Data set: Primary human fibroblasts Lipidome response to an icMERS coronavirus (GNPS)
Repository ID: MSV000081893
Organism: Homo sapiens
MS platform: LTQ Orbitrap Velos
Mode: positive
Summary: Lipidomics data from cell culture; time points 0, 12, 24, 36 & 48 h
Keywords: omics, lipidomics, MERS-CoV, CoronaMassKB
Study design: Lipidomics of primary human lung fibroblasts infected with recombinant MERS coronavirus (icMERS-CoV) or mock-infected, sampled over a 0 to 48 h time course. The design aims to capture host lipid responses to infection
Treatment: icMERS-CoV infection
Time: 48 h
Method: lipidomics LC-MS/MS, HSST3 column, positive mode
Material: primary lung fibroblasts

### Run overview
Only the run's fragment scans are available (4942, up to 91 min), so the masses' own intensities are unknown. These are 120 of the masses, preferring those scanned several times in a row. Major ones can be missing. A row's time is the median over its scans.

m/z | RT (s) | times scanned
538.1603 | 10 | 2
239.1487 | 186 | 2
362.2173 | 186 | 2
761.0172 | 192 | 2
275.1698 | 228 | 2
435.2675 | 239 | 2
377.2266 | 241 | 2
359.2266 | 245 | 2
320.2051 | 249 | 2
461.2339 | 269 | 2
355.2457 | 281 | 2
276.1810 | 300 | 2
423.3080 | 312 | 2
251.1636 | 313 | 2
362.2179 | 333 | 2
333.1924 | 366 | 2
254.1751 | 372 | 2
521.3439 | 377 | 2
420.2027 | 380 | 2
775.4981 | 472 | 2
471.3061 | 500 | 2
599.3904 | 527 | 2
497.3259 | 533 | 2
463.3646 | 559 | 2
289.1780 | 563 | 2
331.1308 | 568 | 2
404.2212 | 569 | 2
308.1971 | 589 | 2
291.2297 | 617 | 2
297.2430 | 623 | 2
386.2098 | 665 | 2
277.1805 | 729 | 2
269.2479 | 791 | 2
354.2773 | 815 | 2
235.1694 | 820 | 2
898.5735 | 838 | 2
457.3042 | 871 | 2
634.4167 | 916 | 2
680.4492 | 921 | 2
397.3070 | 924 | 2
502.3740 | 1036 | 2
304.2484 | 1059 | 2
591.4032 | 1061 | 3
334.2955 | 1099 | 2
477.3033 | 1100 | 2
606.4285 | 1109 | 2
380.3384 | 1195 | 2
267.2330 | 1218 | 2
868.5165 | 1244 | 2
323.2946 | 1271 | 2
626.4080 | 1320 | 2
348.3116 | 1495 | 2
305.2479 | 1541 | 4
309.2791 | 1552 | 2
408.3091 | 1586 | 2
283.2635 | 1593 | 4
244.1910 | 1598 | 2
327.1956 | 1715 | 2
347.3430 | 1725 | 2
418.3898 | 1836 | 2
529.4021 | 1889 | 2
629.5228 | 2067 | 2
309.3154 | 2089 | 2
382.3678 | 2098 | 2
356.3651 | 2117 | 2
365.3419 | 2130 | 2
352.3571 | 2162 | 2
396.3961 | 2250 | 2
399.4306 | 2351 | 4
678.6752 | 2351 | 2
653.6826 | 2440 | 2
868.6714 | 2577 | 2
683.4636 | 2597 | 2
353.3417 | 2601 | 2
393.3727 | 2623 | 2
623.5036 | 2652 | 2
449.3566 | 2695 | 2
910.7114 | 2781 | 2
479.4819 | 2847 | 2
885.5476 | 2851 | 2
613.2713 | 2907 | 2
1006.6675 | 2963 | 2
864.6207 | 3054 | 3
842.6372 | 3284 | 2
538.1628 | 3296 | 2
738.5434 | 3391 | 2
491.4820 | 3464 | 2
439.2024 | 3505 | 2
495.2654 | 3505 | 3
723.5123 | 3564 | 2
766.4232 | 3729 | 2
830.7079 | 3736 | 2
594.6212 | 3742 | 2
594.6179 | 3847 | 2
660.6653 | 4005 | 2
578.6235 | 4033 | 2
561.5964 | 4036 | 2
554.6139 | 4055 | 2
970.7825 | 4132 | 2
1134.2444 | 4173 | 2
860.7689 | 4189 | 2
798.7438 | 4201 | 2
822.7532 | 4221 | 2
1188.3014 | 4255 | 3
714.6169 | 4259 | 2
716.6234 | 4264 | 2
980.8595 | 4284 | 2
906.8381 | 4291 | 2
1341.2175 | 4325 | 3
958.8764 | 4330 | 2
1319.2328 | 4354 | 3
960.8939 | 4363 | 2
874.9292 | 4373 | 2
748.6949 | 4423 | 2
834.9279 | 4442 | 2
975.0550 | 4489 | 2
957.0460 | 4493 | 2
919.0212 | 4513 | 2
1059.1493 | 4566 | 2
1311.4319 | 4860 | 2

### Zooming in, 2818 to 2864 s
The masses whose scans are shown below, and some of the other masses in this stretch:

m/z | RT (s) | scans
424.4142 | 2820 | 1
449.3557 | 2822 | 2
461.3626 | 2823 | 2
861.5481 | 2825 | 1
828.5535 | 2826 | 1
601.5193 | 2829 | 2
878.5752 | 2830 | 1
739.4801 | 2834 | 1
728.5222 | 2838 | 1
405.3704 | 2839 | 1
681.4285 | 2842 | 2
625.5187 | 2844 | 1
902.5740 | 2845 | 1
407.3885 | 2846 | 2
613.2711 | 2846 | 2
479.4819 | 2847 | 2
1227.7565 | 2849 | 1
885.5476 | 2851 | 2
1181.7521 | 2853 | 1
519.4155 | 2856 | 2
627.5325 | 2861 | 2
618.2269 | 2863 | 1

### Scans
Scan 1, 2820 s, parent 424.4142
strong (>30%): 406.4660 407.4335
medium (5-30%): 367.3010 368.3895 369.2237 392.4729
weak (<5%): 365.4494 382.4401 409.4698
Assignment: Ion formula probably C27H54NO2+. This scan alone may not settle the call. Much of the strong signal is not assigned to this ion.

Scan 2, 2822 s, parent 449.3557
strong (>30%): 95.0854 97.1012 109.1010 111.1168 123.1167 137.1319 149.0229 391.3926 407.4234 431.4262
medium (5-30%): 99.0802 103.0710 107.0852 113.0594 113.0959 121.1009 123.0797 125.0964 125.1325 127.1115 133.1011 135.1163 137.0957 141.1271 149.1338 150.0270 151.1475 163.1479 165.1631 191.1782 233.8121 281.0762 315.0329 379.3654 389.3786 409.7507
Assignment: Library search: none. No confident formula. Small ions: 165.1631 C12H21+, 163.1479 C12H19+, 151.1475 C11H19+, 137.1319 C10H17+, 135.1163 C10H15+, 133.1011 C10H13+, 125.1325 C9H17+, 125.0964 C8H13O+, 123.1167 C9H15+, 121.1009 C9H13+, 111.1168 C8H15+, 109.1010 C8H13+, 107.0852 C8H11+, 97.1012 C7H13+, 95.0854 C7H11+.

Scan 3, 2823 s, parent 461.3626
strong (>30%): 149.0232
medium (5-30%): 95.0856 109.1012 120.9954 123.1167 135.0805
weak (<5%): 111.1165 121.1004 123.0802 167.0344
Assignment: Ion C29H49O4+, likely [M+H]+ of C29H48O4; structure open. Estimated probability 0.86. Class: Benzene and substituted derivatives.
Candidates for C29H48O4 [M+H]+, with the chance of each:
- 1-O-decyl 2-O-undecyl benzene-1,2-dicarboxylate, CCCCCCCCCCCOC(=O)c1ccccc1C(=O)OCCCCCCCCCC, p=19%
- 2-henicosoxycarbonylbenzoic acid, CCCCCCCCCCCCCCCCCCCCCOC(=O)c1ccccc1C(=O)O, p=7%
- 1-O-decyl 2-O-(9-methyldecyl) benzene-1,2-dicarboxylate, CCCCCCCCCCOC(=O)c1ccccc1C(=O)OCCCCCCCCC(C)C, p=3%
- other, p=71%
Fragment ions:
- m/z 95.0856 C7H11+
- m/z 109.1012 C8H13+
- m/z 111.1165 C8H15+
- m/z 121.1004 C9H13+
- m/z 123.0802 C8H11O+
- m/z 123.1167 C9H15+
- m/z 135.0805 C9H11O+
- m/z 149.0232 C8H5O3+
- m/z 167.0344 C8H7O4+

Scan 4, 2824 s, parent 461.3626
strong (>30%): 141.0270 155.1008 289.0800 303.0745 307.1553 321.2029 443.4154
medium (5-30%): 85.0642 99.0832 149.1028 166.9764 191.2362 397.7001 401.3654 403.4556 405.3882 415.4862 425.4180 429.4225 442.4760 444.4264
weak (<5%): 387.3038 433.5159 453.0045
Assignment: Ion formula probably C29H49O4+. Much of the strong signal is not assigned to this ion.

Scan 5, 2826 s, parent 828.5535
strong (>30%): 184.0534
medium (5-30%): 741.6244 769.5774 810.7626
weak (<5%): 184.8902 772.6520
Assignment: Ion formula probably C48H79NO8P+. This scan alone may not settle the call.

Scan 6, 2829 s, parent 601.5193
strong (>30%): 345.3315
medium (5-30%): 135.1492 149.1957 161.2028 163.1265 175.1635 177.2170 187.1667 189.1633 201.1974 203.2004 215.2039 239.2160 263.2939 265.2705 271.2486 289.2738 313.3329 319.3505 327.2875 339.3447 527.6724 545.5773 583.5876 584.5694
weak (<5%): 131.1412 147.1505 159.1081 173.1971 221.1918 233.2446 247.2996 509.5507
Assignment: Ion formula probably C39H69O4+. This scan alone may not settle the call.

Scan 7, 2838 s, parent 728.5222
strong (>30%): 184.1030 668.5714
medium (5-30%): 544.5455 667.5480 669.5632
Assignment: The ion is C40H75NO8P+. This scan alone may not settle the call.

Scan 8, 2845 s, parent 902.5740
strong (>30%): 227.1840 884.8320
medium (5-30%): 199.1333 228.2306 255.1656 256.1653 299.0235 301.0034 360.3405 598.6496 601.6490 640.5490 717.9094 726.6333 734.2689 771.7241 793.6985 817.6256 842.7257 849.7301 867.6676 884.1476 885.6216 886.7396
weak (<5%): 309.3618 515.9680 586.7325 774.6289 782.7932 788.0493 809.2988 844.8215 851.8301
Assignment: Ion formula probably C47H85NO13P+. This ion alone may not settle the call. Much of the strong signal is not assigned to this ion.

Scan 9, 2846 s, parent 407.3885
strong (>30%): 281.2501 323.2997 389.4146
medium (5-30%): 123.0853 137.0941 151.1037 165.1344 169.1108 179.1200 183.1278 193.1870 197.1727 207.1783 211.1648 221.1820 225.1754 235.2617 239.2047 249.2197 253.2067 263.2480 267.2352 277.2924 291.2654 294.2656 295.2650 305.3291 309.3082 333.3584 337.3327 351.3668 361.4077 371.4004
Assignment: The ion is C27H51O2+. This scan alone may not settle the call. Much of the strong signal is not assigned to this ion.

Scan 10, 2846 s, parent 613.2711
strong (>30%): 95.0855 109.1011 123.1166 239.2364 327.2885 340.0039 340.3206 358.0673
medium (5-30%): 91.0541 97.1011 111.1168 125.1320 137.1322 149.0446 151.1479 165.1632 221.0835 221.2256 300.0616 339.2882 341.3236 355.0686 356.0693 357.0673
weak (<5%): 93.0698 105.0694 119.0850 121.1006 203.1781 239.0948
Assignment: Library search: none. No confident formula. Small ions: 165.1632 C12H21+, 151.1479 C11H19+, 137.1322 C10H17+, 125.1320 C9H17+, 123.1166 C9H15+, 111.1168 C8H15+, 109.1011 C8H13+, 97.1011 C7H13+, 95.0855 C7H11+, 91.0541 C7H7+.

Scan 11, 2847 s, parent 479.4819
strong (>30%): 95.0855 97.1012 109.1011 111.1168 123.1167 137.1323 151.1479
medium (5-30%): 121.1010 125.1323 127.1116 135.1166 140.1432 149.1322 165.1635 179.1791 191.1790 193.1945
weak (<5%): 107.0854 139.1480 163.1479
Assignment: Ion formula probably C32H63O2+. This scan alone may not settle the call. Estimated probability 0.87.
Fragment ions:
- m/z 95.0855 C7H11+
- m/z 97.1012 C7H13+
- m/z 107.0854 C8H11+
- m/z 109.1011 C8H13+
- m/z 111.1168 C8H15+
- m/z 121.1010 C9H13+
- m/z 123.1167 C9H15+
- m/z 125.1323 C9H17+
- m/z 127.1116 C8H15O+
- m/z 135.1166 C10H15+
- m/z 137.1323 C10H17+
- m/z 139.1480 C10H19+
- m/z 149.1322 C11H17+
- m/z 151.1479 C11H19+
- m/z 163.1479 C12H19+
- m/z 165.1635 C12H21+
- m/z 179.1791 C13H23+
- m/z 191.1790 C14H23+
- m/z 193.1945 C14H25+

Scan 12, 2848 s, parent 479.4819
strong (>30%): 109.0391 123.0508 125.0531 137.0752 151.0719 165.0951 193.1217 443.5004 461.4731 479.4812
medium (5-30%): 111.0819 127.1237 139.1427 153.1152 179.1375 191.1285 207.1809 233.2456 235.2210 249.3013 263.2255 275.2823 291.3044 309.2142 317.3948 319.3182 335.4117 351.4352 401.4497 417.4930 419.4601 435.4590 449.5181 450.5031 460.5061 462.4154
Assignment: Ion formula probably C32H63O2+. Much of the strong signal is not assigned to this ion.

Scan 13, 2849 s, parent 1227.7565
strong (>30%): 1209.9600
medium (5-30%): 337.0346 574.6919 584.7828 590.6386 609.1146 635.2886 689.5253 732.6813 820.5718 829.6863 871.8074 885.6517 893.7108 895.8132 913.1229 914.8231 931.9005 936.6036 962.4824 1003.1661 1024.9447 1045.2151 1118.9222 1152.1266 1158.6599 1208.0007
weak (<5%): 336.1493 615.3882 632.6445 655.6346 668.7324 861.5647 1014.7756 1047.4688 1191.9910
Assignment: Ion formula probably C60H111N2O23+. This ion alone may not settle the call. Much of the strong signal is not assigned to this ion.

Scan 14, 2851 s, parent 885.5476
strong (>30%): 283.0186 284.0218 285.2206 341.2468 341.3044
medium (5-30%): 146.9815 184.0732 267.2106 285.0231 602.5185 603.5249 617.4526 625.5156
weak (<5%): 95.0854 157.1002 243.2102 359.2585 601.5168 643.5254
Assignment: The ion is C47H82O13P+. Estimated probability 0.98. Class: Glycerophospholipids.
Fragment ions:
- m/z 95.0854 C7H11+
- m/z 157.1002 C12H13+
- m/z 243.2102 C18H27+
- m/z 267.2106 C20H27+
- m/z 285.2206 C20H29O+
- m/z 341.3044 C21H41O3+
- m/z 359.2585 C23H35O3+
- m/z 601.5168 C39H69O4+
- m/z 617.4526 C34H66O7P+

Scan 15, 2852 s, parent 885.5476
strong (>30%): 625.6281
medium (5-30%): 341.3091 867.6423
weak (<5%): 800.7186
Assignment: A weak lead: PI 38:5, C47H81O13P, [M+H]+. Estimated probability 0.51.

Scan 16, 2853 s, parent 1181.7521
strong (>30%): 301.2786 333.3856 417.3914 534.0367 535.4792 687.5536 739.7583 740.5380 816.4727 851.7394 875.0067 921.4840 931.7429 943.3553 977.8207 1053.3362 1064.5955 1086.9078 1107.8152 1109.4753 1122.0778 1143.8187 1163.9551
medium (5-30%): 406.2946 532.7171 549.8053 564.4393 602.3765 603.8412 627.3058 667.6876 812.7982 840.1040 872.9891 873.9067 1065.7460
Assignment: Ion formula probably C59H109N2O21+. This scan alone may not settle the call. Much of the strong signal is not assigned to this ion.

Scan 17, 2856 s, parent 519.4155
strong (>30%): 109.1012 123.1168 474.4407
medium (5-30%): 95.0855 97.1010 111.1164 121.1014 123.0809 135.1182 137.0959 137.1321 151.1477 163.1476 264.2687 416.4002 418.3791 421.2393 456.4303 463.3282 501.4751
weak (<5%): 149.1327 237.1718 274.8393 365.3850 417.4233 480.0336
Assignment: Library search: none. No confident formula. Small ions: 163.1476 C12H19+, 151.1477 C11H19+, 137.1321 C10H17+, 123.1168 C9H15+, 123.0809 C8H11O+, 121.1014 C9H13+, 111.1164 C8H15+, 109.1012 C8H13+, 97.1010 C7H13+, 95.0855 C7H11+.

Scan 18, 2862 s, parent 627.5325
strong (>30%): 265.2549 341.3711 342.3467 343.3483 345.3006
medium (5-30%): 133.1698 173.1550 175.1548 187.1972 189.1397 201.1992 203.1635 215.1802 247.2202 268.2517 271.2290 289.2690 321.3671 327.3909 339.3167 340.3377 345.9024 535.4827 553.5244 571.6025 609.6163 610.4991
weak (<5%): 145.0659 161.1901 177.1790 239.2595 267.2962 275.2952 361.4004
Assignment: The ion is C41H71O4+. This scan alone may not settle the call.

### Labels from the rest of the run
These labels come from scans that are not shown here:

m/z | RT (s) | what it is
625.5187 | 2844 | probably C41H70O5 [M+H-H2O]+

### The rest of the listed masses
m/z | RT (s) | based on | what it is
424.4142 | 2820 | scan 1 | tentatively C27H54NO2+ (the spectrum may be mixed)
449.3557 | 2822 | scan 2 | unknown
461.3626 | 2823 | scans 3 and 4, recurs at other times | probably C29H48O4 [M+H]+ (perhaps background, or a peak's tail)
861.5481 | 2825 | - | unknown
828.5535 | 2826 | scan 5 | tentatively C48H79NO8P+
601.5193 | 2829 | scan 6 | tentatively C39H69O4+
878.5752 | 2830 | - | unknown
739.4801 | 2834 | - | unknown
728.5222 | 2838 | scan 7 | probably C40H75NO8P+
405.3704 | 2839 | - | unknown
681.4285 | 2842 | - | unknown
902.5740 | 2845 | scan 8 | tentatively C47H85NO13P+ (the spectrum may be mixed)
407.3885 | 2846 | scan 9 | probably C27H51O2+ (the spectrum may be mixed)
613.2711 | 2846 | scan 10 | unknown
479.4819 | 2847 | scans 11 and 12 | tentatively C32H63O2+
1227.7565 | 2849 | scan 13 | tentatively C60H111N2O23+ (the spectrum may be mixed)
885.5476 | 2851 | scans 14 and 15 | tentatively PI 38:5, C47H81O13P [M+H]+
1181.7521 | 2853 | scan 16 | tentatively C59H109N2O21+ (the spectrum may be mixed)
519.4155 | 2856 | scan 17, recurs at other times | unknown (perhaps background, or a peak's tail)
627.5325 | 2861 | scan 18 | probably C41H71O4+
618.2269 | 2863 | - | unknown